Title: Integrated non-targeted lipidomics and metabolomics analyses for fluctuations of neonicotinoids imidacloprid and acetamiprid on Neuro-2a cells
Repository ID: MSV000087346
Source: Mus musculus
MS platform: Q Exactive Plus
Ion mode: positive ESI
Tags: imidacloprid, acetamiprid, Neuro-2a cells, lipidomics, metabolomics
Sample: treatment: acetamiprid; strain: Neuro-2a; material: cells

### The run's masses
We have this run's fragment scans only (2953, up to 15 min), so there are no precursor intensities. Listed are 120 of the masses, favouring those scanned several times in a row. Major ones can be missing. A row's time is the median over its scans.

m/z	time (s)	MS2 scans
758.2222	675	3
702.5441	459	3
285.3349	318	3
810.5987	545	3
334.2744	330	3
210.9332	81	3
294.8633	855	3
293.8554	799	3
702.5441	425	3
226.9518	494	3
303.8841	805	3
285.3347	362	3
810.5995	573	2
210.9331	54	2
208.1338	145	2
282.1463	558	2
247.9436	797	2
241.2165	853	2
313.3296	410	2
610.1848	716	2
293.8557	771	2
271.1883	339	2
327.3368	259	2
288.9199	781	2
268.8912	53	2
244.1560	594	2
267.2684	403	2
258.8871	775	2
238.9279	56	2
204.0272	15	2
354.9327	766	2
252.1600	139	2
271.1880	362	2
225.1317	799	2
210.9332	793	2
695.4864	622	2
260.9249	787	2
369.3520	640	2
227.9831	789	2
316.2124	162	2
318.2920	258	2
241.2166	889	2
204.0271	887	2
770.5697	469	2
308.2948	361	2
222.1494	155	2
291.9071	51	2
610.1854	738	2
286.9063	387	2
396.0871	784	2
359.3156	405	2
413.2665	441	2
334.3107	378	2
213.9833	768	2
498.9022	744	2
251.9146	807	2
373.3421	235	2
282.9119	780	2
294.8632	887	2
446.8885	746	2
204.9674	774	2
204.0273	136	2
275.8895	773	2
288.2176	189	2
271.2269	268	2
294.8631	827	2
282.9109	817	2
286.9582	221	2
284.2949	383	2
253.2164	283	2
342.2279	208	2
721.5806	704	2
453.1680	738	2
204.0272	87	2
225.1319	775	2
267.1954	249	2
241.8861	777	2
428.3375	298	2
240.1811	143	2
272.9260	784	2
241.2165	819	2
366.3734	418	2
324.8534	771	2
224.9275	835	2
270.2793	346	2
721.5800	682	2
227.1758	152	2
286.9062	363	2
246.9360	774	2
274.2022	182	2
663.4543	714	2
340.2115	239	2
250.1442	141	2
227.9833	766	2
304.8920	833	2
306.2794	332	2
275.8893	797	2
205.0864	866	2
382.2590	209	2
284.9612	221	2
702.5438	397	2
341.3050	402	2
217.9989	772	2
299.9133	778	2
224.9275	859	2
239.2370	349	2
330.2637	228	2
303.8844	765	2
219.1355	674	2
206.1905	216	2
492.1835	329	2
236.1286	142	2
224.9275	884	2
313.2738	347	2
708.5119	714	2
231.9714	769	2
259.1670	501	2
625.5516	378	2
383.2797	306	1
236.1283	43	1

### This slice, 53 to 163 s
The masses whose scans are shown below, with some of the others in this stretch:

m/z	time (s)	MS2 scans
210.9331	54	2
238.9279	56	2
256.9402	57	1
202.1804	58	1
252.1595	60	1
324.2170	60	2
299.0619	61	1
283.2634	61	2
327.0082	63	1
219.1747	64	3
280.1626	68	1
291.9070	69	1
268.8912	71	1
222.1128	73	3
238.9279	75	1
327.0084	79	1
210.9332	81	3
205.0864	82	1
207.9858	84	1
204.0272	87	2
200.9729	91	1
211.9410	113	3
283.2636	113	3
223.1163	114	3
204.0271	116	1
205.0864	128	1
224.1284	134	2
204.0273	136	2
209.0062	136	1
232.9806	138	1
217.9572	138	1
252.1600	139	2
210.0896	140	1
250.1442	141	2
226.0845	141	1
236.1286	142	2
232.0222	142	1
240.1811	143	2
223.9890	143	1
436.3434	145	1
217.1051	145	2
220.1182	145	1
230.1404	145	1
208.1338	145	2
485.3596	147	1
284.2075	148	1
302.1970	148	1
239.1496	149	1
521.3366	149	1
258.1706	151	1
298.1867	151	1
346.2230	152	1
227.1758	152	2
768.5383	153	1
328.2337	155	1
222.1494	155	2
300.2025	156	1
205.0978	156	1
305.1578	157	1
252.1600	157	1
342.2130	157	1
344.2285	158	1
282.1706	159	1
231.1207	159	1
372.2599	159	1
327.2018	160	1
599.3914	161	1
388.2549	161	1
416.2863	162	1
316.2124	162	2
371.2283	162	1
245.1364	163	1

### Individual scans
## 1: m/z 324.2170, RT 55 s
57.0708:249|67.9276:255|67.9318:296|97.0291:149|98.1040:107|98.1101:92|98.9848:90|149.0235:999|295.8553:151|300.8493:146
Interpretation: The ion is C18H30NO4+. (p = 0.95) Likely class: Benzene and substituted derivatives.

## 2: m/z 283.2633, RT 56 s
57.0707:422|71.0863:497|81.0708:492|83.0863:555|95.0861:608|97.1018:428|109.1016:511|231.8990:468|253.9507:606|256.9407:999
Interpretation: The ion is C18H35O2+. (p = 1.00)

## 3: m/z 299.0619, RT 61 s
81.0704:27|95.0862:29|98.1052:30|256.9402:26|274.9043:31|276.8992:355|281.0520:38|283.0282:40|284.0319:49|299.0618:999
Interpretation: Mass differences fit H2O to 281.0520. Low-mass fragments fit 95.0862 C7H11+, 81.0704 C6H9+.

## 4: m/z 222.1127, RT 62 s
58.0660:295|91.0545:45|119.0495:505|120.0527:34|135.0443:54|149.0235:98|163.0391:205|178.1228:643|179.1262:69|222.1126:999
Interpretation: The ion is C12H16NO3+. (p = 1.00).
Candidates for C12H16NO3 [M]+, with the chance of each: C[N+](C)(C)CC(=O)c1ccc(C(=O)O)cc1 (in silico) (0.09); C[N+](C)(C)C(C(=O)O)C(=O)c1ccccc1 (in silico) (0.07); something else (0.84)

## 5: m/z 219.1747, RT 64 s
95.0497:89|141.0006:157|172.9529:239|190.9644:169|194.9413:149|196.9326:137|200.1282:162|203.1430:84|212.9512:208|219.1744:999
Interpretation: Low-mass fragments fit 95.0497 C6H7O+.

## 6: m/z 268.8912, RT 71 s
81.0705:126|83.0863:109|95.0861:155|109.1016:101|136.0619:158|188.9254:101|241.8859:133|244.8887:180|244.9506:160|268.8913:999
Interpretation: Mass differences fit HPO3 to 188.9254.

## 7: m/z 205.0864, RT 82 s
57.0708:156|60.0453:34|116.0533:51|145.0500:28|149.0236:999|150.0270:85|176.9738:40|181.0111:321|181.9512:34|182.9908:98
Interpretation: The ion is C12H13O3+. (p = 0.98).
Candidates for C12H14O4 [M+H-H2O]+, with the chance of each: Diethyl phthalate, CCOC(=O)c1ccccc1C(=O)OCC (0.19); Monobutyl phthalate, CCCCOC(=O)c1ccccc1C(=O)O (0.07); something else (0.74)

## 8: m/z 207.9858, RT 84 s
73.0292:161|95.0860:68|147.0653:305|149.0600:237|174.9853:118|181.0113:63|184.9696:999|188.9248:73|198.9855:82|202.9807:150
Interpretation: No annotation.

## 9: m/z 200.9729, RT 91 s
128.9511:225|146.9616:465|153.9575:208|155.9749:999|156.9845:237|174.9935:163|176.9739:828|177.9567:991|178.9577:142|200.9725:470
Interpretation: Likely inorganic or metal-containing ion. (p = 0.80)

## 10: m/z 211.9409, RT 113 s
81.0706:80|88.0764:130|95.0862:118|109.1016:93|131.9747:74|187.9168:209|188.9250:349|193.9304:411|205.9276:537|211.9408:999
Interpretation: Mass differences fit H2O to 193.9304, HPO3 to 131.9747.

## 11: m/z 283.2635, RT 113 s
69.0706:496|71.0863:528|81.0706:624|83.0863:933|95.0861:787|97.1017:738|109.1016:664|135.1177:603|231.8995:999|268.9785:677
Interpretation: The ion is C18H35O2+. (p = 1.00)

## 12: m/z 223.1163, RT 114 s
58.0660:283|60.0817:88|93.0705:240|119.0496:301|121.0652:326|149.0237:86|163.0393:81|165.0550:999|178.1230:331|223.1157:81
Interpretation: Best ion formula, uncertain: C12H16NO3+. The selected precursor is its M+1 isotope peak. (p = 0.84)

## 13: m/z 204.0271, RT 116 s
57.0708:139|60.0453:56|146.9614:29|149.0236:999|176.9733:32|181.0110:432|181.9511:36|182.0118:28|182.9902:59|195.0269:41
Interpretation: Low-mass fragments fit 60.0453 C2H6NO+.

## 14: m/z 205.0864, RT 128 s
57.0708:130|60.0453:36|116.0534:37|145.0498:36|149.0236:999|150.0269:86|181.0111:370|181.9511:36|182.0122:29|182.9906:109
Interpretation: The ion is C12H13O3+. (p = 0.99).
Candidates for C12H14O4 [M+H-H2O]+, with the chance of each: Diethyl phthalate, CCOC(=O)c1ccccc1C(=O)OCC (0.16); Monobutyl phthalate, CCCCOC(=O)c1ccccc1C(=O)O (0.09); something else (0.75)

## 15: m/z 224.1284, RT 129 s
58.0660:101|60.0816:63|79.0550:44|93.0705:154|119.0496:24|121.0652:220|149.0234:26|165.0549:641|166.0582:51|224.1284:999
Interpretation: The ion is C12H18NO3+. (p = 1.00)

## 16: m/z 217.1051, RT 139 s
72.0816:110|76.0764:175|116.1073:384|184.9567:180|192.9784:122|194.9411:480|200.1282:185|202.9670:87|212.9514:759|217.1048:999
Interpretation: Low-mass fragments fit 76.0764 C3H10NO+, 72.0816 C4H10N+.

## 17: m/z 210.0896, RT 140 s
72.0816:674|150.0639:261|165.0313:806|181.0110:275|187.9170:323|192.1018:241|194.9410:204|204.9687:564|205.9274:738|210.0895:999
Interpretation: Mass differences fit C2H7N to 165.0313. Low-mass fragments fit 72.0816 C4H10N+.

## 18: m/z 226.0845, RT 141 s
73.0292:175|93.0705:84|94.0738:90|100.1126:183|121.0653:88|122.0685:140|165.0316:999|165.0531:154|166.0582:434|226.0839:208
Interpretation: Low-mass fragments fit 121.0653 C8H9O+, 100.1126 C6H14N+, 93.0705 C7H9+, 73.0292 C3H5O2+.

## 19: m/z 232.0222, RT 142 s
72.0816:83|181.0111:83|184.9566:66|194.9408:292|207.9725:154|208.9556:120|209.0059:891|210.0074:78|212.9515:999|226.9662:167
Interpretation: Not annotated.

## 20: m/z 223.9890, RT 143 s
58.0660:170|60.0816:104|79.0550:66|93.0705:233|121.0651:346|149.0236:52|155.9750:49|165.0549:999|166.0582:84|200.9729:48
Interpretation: Not annotated.

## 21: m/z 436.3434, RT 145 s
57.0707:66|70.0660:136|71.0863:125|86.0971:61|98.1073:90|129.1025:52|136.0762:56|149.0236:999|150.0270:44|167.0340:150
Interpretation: Ion C26H46NO4+, likely [M+NH4]+ of C26H42O4; structure open. (p = 0.97) Likely class: Benzene and substituted derivatives.

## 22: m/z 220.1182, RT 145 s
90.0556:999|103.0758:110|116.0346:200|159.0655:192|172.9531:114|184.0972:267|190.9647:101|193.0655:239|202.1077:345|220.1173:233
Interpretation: [M+H]+ of C9H17NO5. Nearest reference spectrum pantothenic acid, CC(C)(CO)C(O)C(=O)NCCC(=O)O; the fit is partial, so an isomer is as likely. Class: Organic oxygen compounds / Organooxygen compounds.

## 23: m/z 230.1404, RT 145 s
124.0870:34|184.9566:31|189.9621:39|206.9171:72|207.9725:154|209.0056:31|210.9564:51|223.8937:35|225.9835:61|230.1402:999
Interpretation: Low-mass fragments fit 124.0870 C6H10N3+.

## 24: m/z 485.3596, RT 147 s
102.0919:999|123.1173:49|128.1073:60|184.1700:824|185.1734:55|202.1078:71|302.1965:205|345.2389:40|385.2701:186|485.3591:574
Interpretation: Ion C26H49N2O6+, likely [M+H]+ of C26H48N2O6; structure open. (p = 0.98). Likely class: Piperidines.
Candidates for C26H48N2O6 [M+H]+, with the chance of each: CC1(C)CC(OC(=O)CCC(=O)OC2CC(C)(C)N(CCO)C(C)(C)C2)CC(C)(C)N1CCO (0.49); CCON1C(C)(C)CC(OC(=O)CCC(=O)OC2CC(C)(C)N(OCC)C(C)(C)C2)CC1(C)C (0.05); something else (0.46)

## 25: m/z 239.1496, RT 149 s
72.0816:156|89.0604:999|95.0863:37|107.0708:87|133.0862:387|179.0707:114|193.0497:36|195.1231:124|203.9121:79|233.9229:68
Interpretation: Ion C10H23O6+, likely [M+H]+ of C10H22O6; structure open. (p = 0.92).
Candidates for C10H22O6 [M+H]+, with the chance of each: pentaethylene glycol, OCCOCCOCCOCCOCCO (0.45); 2-[2-[1-[2-(2-hydroxyethoxy)ethoxy]ethoxy]ethoxy]ethanol, CC(OCCOCCO)OCCOCCO (0.06); 4-[2-[2-(2-hydroxyethoxy)ethoxy]ethoxy]butane-1,3-diol, OCCOCCOCCOCC(O)CCO (0.04); something else (0.45)

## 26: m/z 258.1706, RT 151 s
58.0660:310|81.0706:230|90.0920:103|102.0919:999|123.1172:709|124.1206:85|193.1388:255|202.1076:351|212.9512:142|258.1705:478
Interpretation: Ion C13H24NO4+, likely [M+H]+ of C13H23NO4; structure open. (p = 0.81)

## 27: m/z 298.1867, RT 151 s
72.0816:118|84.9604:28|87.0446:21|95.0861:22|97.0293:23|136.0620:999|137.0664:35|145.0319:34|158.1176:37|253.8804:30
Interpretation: Best ion formula, uncertain: C12H28NO7+. This spectrum alone may not be enough to confirm it. Much of the strong signal is not assigned to this ion.

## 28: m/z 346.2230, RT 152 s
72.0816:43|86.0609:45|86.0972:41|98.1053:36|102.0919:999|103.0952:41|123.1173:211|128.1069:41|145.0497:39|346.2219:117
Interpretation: Ion C17H32NO6+, likely [M+H]+ of C17H31NO6; structure open. (p = 0.97).
Candidates for C17H31NO6 [M+H]+, with the chance of each: CC1(C)CC(OC(=O)CCC(=O)OCCO)CC(C)(C)N1CCO (in silico) (0.16); CC1(C)CC(OCCOC(=O)CCC(=O)O)CC(C)(C)N1CCO (in silico) (0.05); something else (0.79)

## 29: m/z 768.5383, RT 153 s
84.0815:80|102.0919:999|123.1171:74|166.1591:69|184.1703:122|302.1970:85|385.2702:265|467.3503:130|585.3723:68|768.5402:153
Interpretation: Low-mass fragments fit 166.1591 C11H20N+, 123.1171 C9H15+, 102.0919 C5H12NO+, 84.0815 C5H10N+.

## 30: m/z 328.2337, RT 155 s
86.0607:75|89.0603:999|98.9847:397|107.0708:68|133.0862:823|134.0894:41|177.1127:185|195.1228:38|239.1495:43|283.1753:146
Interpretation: Best ion formula, uncertain: C14H34NO7+. (p = 0.64).
Candidates for C14H30O7 [M+NH4]+, with the chance of each: CCOCCOCCOCCOCCOCCOCCO (0.25); 2-[2-[2-[2-(2,2-diethoxyethoxy)ethoxy]ethoxy]ethoxy]ethanol, CCOC(COCCOCCOCCOCCO)OCC (0.04); something else (0.71)

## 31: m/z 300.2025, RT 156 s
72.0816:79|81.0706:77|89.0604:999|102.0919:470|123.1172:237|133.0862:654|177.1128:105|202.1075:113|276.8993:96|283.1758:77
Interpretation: The ion is C12H30NO7+. (p = 1.00)

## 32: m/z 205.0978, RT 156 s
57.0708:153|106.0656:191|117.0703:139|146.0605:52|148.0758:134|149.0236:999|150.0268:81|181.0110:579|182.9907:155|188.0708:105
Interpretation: Mass differences fit NH3 to 188.0708. Ion C11H13N2O2+, likely [M+H]+ of C11H12N2O2; structure open. Much of the strong signal is not assigned to this ion.

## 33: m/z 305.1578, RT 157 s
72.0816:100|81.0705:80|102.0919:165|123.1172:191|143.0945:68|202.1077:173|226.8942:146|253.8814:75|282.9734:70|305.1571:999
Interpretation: Low-mass fragments fit 123.1172 C9H15+, 102.0919 C5H12NO+, 81.0705 C6H9+, 72.0816 C4H10N+.

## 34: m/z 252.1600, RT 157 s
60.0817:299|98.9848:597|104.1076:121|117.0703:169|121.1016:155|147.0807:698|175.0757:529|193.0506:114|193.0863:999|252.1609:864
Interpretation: The ion is C14H22NO3+. (p = 0.91)

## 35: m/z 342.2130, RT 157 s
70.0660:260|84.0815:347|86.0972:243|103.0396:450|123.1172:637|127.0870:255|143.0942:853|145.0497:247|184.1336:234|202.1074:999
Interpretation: Low-mass fragments fit 123.1172 C9H15+, 103.0396 C4H7O3+, 86.0972 C5H12N+, 84.0815 C5H10N+, 70.0660 C4H8N+. Possible markers: 86.0972 (leucine or isoleucine immonium), 84.0815 (lysine or pipecolate immonium), 70.0660 (proline immonium). Formula candidates: C14H32NO8+, score 0.38.

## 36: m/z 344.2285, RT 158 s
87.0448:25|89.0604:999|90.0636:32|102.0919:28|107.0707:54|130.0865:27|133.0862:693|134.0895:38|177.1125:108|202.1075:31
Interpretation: heptaethylene glycol, OCCOCCOCCOCCOCCOCCOCCO; C14H30O8, [M+NH4]+. No standard was run. (p = 0.95). Likely class: Organooxygen compounds.
Candidates for C14H30O8 [M+NH4]+, with the chance of each: heptaethylene glycol, OCCOCCOCCOCCOCCOCCOCCO (0.95); something else (0.05)

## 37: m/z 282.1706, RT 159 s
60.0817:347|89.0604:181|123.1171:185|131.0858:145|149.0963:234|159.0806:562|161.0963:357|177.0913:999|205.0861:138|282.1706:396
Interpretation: Best ion formula, uncertain: C15H24NO4+. (p = 0.86)

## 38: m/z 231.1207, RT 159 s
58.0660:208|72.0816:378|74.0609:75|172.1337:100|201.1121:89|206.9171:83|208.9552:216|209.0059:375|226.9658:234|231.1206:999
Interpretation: Low-mass fragments fit 74.0609 C3H8NO+, 72.0816 C4H10N+, 58.0660 C3H8N+.

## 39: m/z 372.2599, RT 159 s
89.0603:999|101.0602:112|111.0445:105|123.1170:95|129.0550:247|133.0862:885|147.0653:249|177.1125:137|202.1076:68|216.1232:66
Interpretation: Ion C16H38NO8+, likely [M+NH4]+ of C16H34O8; structure open. (p = 0.90). Likely class: Organooxygen compounds. A better scan would help confirm this.
Candidates for C16H34O8 [M+NH4]+, with the chance of each: CCOCCOCCOCCOCCOCCOCCOCCO (0.29); something else (0.71)

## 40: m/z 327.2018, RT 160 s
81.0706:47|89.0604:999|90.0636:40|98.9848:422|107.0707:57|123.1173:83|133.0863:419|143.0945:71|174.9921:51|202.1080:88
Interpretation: Elutes with scan 36, and the two masses fit one molecule, C14H30O8, as [M+NH4]+ there and [M+H]+ here. heptaethylene glycol, OCCOCCOCCOCCOCCOCCOCCO; C14H30O8, [M+H]+. No standard was run. (p = 0.91). Likely class: Organooxygen compounds.
Candidates for C14H30O8 [M+H]+, with the chance of each: heptaethylene glycol, OCCOCCOCCOCCOCCOCCOCCO (0.91); something else (0.09)

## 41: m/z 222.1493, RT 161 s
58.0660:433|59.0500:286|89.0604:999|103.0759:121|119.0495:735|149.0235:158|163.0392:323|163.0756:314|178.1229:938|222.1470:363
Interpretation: The ion is C13H20NO2+. (p = 0.93)

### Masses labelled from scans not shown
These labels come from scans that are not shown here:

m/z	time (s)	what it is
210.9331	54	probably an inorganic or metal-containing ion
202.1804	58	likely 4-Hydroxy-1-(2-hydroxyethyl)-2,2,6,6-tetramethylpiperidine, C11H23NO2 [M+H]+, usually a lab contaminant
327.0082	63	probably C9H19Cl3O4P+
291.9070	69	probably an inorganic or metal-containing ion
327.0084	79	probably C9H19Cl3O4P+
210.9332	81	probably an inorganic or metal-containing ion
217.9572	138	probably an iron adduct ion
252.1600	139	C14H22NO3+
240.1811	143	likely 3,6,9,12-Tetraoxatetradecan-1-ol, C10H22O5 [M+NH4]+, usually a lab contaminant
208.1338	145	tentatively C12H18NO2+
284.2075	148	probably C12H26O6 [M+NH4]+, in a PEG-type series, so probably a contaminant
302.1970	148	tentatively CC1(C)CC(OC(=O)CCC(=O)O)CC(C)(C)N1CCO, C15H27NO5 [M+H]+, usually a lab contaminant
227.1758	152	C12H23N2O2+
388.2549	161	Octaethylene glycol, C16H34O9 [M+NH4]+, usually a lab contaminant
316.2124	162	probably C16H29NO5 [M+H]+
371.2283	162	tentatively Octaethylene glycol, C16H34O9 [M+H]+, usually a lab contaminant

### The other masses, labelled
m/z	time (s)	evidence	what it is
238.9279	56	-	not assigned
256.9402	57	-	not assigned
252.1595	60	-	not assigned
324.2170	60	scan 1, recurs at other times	C18H30NO4+ (perhaps background, or a peak's tail)
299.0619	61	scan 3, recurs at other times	not assigned (perhaps background, or a peak's tail)
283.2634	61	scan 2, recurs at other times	C18H35O2+ (perhaps background, or a peak's tail)
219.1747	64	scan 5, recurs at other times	not assigned (perhaps background, or a peak's tail)
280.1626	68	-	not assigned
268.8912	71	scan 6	not assigned
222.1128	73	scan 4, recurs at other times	C12H16NO3+ (perhaps background, or a peak's tail)
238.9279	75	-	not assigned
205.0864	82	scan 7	C12H13O3+
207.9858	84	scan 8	not assigned
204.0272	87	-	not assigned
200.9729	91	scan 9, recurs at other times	probably an inorganic or metal-containing ion (perhaps background, or a peak's tail)
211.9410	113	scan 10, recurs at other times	not assigned (perhaps background, or a peak's tail)
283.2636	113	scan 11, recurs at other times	C18H35O2+ (perhaps background, or a peak's tail)
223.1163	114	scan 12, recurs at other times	perhaps an isotope peak of C12H16NO3+ (perhaps background, or a peak's tail)
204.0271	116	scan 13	not assigned
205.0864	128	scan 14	C12H13O3+
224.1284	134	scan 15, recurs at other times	C12H18NO3+ (perhaps background, or a peak's tail)
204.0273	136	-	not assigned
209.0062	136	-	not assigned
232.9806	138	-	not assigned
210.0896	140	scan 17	not assigned
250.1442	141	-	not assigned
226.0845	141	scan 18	not assigned
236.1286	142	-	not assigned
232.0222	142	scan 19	not assigned
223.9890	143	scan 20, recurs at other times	not assigned (perhaps background, or a peak's tail)
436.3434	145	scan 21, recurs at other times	probably C26H42O4 [M+NH4]+ (perhaps background, or a peak's tail)
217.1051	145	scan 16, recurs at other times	not assigned (perhaps background, or a peak's tail)
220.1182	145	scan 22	tentatively pantothenic acid or an isomer, C9H17NO5 [M+H]+
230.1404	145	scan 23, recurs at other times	not assigned (perhaps background, or a peak's tail)
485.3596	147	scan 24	probably C26H48N2O6 [M+H]+
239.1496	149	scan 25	probably C10H22O6 [M+H]+
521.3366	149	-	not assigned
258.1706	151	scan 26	probably C13H23NO4 [M+H]+
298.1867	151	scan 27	tentatively C12H28NO7+ (the spectrum may be mixed)
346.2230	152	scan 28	probably C17H31NO6 [M+H]+
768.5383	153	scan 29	not assigned
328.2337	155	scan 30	tentatively C14H34NO7+, in a PEG-type series, so probably a contaminant
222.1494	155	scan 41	C13H20NO2+
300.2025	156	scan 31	C12H30NO7+
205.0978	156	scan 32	probably C11H12N2O2 [M+H]+ (the spectrum may be mixed)
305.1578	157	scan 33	not assigned
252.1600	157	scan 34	C14H22NO3+
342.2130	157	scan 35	not assigned
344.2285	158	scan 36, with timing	probably [M+NH4]+ of the molecule that gives 327.2018 (heptaethylene glycol), usually a lab contaminant
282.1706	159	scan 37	tentatively C15H24NO4+
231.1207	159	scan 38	not assigned
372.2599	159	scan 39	probably C16H34O8 [M+NH4]+, in a PEG-type series, so probably a contaminant
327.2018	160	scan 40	heptaethylene glycol, C14H30O8 [M+H]+, usually a lab contaminant
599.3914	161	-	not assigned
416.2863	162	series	likely a PEG-type polymer or detergent, in a series with steps of C2H4O
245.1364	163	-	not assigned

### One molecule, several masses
- At 160 s, 2 masses probably come from one molecule, heptaethylene glycol (C14H30O8), usually a lab contaminant: 327.2018 [M+H]+ and 344.2285 [M+NH4]+.